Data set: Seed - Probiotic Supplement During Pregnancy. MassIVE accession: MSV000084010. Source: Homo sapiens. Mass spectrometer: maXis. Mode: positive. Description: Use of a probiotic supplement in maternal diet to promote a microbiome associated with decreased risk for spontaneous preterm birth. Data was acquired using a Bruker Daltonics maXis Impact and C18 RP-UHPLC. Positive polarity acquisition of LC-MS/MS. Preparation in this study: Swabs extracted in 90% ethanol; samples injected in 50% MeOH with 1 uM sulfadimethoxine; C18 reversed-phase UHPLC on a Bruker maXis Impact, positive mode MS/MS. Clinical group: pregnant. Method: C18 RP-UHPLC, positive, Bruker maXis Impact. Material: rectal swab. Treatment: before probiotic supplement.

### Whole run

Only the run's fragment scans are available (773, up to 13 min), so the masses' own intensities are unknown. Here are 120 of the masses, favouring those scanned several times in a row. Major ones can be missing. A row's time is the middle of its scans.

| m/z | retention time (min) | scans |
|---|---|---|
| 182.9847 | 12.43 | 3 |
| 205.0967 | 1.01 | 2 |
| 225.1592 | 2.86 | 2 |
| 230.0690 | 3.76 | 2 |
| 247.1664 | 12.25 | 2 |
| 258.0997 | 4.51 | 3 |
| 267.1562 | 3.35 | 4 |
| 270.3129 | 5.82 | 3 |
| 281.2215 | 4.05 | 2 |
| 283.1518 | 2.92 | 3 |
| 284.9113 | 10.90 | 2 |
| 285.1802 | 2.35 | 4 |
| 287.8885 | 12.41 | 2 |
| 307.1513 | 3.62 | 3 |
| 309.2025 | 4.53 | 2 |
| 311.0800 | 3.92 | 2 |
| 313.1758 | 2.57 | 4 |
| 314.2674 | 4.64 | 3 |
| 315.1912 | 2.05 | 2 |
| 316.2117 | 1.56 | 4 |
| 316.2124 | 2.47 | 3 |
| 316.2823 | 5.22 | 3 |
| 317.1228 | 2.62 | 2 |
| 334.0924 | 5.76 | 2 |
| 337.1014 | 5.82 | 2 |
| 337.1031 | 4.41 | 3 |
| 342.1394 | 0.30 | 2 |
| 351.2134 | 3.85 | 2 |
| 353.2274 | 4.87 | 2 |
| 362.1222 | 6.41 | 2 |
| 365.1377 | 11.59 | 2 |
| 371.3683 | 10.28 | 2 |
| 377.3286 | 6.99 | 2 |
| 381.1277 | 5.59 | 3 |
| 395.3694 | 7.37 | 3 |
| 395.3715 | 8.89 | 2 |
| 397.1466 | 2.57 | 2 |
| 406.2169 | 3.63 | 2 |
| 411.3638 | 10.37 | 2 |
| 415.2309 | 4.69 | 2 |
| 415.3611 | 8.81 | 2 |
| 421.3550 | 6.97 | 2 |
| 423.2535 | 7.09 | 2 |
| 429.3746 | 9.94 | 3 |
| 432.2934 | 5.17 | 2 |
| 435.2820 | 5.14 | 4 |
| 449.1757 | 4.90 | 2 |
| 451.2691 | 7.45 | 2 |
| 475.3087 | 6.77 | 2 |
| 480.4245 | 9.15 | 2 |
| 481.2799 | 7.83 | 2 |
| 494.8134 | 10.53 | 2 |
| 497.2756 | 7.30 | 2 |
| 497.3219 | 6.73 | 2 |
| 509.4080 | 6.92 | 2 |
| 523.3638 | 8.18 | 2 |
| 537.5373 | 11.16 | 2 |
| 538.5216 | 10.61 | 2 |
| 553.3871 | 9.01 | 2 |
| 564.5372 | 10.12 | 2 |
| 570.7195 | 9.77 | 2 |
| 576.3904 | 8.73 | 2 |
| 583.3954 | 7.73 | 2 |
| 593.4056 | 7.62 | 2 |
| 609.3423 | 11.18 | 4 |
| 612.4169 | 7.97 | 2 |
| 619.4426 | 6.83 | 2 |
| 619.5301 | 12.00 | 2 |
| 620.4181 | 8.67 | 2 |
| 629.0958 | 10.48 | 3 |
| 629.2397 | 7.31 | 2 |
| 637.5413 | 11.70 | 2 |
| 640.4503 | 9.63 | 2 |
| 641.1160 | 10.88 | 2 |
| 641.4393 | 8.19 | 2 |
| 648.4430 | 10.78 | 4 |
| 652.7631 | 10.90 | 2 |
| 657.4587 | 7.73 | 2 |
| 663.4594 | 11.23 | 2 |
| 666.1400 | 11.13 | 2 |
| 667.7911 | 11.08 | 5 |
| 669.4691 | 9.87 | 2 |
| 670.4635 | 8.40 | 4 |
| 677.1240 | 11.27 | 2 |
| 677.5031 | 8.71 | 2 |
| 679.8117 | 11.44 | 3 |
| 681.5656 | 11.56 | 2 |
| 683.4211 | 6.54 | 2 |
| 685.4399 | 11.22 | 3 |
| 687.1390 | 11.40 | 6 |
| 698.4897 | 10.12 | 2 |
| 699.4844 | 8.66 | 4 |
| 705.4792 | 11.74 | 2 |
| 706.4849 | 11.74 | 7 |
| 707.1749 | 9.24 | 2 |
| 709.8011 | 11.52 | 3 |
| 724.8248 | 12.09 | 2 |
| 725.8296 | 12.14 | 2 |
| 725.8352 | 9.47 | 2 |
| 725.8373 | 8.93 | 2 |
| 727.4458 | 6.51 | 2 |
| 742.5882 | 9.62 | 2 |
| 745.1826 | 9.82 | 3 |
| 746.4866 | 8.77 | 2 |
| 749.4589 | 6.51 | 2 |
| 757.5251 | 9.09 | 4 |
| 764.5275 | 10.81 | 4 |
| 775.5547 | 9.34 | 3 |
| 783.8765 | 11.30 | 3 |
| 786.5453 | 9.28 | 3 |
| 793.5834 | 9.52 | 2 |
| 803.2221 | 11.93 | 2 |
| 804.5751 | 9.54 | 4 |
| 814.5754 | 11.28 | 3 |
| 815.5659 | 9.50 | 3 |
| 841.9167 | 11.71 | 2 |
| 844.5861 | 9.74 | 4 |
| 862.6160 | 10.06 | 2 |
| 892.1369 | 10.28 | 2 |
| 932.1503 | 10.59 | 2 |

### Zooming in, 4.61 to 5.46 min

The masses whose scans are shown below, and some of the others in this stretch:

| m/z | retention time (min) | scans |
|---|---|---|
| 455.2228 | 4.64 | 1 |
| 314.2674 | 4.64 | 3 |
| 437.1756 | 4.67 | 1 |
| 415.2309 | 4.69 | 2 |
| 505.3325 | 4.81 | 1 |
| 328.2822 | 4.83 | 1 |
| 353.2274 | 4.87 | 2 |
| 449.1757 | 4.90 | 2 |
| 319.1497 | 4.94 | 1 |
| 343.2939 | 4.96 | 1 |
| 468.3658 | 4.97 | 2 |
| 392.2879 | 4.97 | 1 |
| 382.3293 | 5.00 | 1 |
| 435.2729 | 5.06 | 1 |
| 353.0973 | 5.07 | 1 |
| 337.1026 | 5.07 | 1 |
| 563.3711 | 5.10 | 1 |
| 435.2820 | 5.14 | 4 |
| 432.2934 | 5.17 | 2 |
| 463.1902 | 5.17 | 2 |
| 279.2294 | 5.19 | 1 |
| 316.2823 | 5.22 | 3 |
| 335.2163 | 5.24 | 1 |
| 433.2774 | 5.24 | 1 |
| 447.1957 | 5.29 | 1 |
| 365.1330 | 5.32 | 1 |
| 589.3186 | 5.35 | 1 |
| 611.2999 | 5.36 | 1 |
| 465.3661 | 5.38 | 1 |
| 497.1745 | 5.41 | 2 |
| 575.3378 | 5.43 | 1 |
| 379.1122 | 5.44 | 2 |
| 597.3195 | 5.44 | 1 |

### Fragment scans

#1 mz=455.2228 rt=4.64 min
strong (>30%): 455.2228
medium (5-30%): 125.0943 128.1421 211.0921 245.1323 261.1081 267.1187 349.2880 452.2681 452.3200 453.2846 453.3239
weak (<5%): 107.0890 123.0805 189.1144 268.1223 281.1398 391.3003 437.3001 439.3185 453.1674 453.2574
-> Composition C21H36NaO9+; not identified further. Another ion of the same compound would help confirm this.

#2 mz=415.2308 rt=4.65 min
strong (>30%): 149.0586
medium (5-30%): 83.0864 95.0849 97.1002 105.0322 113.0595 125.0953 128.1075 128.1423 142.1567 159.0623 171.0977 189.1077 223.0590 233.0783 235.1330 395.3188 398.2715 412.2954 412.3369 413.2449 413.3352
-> Composition C21H35O8+; not identified further. This scan alone may not settle the call.

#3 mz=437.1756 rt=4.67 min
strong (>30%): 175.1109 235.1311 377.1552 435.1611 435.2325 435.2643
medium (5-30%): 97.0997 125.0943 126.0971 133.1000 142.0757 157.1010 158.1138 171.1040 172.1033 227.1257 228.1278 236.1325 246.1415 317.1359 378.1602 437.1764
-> Losses from the precursor: C2H4O2 to 377.1552. C20H30NaO9+; most likely C20H30O9 as [M+Na]+. No structure assigned. Likely class: Carboxylic acids and derivatives. This scan alone may not settle the call.
Possible structures for C20H30O9 [M+Na]+ (probability):
  C=C(CCOC(C)=O)CC1CC(OC(C)=O)C(OC(C)=O)C(CCOC(C)=O)O1: 0.10
  CC(=O)OC(C)CC(CC(CC1CC2CC(CC(=O)O2)O1)OC(C)=O)OC(C)=O (in silico): 0.08
  CC(=O)OC(C)CC(CC(CC1CC(OC(C)=O)C=CO1)OC(C)=O)OC(C)=O (in silico): 0.05
  C=CC(CC(COC(C)=O)OC(C)=O)OC(C=C)CC(COC(C)=O)OC(C)=O: 0.03
  none of these: 0.74

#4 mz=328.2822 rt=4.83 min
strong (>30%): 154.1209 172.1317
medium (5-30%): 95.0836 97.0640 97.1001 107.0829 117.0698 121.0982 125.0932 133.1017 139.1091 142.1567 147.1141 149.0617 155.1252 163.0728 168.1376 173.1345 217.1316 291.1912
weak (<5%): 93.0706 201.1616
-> By mass alone: 97.1001 C7H13+. Ranked ion formulas (unconfirmed): C19H38NO3+ 0.23. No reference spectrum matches.

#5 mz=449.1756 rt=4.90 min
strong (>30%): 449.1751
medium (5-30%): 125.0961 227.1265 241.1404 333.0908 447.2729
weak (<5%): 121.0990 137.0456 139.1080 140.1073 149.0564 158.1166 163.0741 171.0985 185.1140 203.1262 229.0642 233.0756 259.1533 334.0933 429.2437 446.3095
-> Best ion formula, uncertain: C21H30NaO9+. This scan alone may not settle the call.

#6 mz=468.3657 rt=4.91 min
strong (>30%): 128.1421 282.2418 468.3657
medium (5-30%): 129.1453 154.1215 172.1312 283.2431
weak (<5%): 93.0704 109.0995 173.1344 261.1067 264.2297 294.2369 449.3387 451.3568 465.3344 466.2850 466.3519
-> Best ion formula, uncertain: C27H50NO5+.

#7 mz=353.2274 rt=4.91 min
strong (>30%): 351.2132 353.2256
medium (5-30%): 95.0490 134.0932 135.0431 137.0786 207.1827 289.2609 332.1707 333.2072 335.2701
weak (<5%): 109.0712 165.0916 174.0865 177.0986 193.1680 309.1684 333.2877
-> Best ion formula, uncertain: C18H34NaO5+. This scan alone may not settle the call.

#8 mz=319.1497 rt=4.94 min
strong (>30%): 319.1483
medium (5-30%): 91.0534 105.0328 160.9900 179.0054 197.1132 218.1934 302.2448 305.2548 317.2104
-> Best ion formula, uncertain: C16H24NaO5+. This scan alone may not settle the call.

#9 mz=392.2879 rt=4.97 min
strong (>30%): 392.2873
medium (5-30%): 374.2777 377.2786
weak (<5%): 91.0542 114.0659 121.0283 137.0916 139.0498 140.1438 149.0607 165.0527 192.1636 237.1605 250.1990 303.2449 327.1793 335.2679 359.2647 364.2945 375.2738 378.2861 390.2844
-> Losses from the precursor: H2O to 374.2777, CO to 364.2945. Composition C22H38N3O3+; not identified further. This scan alone may not settle the call.
Possible structures for C22H37N3O3 [M+H]+ (probability):
  CCCCCC1N=C2NC(CCCCCCCO)CC3CCC(=C1C(=O)O)N23 (in silico): 0.07
  none of these: 0.93

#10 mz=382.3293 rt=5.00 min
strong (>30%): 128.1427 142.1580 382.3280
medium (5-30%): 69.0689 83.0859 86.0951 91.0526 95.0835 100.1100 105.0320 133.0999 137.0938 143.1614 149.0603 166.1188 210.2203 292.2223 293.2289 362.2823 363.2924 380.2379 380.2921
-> By mass alone: 142.1580 C9H20N+, 128.1427 C8H18N+, 86.0951 C5H12N+, 83.0859 C6H11+, 69.0689 C5H9+. Ranked ion formulas (unconfirmed): C23H44NO3+ 0.28. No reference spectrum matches.

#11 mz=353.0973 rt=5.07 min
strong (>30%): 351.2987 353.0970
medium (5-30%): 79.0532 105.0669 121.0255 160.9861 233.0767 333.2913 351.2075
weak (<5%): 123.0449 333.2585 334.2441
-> Best ion formula, uncertain: C18H18NaO6+. This scan alone may not settle the call.

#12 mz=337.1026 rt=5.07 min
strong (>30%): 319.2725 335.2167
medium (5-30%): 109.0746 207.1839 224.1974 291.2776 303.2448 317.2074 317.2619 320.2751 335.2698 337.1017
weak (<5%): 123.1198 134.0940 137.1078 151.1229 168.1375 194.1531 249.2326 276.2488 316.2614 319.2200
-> Best ion formula, uncertain: C18H18NaO5+. Another ion of the same compound would help confirm this.

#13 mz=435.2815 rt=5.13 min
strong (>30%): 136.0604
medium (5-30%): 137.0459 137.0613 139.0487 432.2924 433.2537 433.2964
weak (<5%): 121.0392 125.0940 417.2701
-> Best ion formula, uncertain: C24H39N2O5+. This scan alone may not settle the call.

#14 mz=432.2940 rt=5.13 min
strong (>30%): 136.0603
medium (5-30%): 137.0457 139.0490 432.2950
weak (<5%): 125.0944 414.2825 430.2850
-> Best ion formula, uncertain: C23H38N5O3+. This scan alone may not settle the call.

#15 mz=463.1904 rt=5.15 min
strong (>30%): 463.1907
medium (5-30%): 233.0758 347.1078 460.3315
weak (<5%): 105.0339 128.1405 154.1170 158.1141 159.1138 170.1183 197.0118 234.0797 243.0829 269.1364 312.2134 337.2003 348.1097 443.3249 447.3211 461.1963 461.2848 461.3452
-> C22H32NaO9+; most likely C22H32O9 as [M+Na]+. No structure assigned. This scan alone may not settle the call.

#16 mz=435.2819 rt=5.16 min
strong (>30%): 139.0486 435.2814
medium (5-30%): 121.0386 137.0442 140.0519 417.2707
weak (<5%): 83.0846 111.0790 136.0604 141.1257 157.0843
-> Best ion formula, uncertain: C24H39N2O5+. This scan alone may not settle the call.

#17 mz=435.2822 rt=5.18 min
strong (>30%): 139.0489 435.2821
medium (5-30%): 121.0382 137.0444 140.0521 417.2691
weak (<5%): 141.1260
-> Best ion formula, uncertain: C24H39N2O5+. This scan alone may not settle the call.

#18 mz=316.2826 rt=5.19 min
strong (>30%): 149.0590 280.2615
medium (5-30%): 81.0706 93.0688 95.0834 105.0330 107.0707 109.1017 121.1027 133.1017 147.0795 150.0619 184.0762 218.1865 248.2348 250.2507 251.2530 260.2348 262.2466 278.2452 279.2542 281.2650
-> Losses from the precursor: 2 H2O to 280.2615. Best ion formula, uncertain: C18H38NO3+.

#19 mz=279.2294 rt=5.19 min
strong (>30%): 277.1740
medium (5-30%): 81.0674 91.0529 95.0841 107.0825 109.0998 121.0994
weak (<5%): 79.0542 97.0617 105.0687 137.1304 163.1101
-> Best ion formula, uncertain: C18H31O2+. This scan alone may not settle the call. Much of the strong signal is not assigned to this ion.

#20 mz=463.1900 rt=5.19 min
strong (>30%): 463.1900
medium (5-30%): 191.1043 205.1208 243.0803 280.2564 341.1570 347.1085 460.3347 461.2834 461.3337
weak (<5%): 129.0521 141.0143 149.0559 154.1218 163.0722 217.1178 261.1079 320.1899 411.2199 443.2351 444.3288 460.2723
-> Best ion formula, uncertain: C22H32NaO9+. This scan alone may not settle the call.

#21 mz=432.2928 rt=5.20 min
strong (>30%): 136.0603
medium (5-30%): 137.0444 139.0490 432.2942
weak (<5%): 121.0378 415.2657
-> Best ion formula, uncertain: C23H38N5O3+. This scan alone may not settle the call.

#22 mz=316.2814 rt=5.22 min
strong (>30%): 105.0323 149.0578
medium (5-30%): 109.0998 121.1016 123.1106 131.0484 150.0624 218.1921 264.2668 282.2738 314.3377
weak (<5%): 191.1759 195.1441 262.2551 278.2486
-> Best ion formula, uncertain: C18H38NO3+. Much of the strong signal is not assigned to this ion.

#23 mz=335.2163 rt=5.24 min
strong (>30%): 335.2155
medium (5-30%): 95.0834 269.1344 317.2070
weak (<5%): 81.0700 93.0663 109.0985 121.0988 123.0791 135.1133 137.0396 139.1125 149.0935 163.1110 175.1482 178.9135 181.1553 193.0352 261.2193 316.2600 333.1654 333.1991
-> Losses from the precursor: H2O to 317.2070. Best ion formula, uncertain: C18H32NaO4+. Another ion of the same compound would help confirm this.

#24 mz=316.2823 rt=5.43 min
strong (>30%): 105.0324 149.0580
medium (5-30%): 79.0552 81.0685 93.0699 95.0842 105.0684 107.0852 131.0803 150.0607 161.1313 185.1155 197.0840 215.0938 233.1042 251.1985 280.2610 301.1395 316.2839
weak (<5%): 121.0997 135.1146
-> Best ion formula, uncertain: C18H38NO3+. Much of the strong signal is not assigned to this ion.

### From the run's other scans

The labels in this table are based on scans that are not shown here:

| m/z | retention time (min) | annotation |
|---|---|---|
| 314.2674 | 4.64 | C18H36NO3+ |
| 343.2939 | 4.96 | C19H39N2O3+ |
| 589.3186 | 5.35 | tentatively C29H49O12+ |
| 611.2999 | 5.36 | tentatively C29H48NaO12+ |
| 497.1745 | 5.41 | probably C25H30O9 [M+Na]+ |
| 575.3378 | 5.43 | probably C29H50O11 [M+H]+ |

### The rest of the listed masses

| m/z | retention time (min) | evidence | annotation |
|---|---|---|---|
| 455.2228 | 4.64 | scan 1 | probably C21H36NaO9+ |
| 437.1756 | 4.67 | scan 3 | probably C20H30O9 [M+Na]+ |
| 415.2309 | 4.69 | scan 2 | probably C21H35O8+ |
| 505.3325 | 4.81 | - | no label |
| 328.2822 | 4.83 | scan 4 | no label |
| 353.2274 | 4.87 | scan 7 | tentatively C18H34NaO5+ |
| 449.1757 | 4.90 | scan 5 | tentatively C21H30NaO9+ |
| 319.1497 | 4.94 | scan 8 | tentatively C16H24NaO5+ |
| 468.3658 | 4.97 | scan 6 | tentatively C27H50NO5+ |
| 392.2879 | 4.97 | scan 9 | probably C22H38N3O3+ |
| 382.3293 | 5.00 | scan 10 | no label |
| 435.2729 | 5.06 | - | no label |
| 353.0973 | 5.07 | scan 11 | tentatively C18H18NaO6+ |
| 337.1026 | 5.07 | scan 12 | tentatively C18H18NaO5+ |
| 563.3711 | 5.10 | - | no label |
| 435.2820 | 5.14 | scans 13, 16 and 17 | tentatively C24H39N2O5+ |
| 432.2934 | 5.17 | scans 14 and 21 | tentatively C23H38N5O3+ |
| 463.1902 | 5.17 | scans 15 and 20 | probably C22H32O9 [M+Na]+ |
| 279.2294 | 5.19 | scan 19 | tentatively C18H31O2+ (the spectrum may be mixed) |
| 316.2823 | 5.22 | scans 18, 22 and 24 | tentatively C18H38NO3+ |
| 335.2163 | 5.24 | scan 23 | tentatively C18H32NaO4+ |
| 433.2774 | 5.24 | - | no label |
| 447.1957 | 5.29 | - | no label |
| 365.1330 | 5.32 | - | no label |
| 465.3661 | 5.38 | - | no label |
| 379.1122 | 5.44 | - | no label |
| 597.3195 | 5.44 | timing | probably [M+Na]+ of the molecule that gives 575.3378 (C29H50O11) |

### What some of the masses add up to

- At 5.43 min, 2 masses probably come from one molecule, C29H50O11: 575.3378 [M+H]+ and 597.3195 [M+Na]+.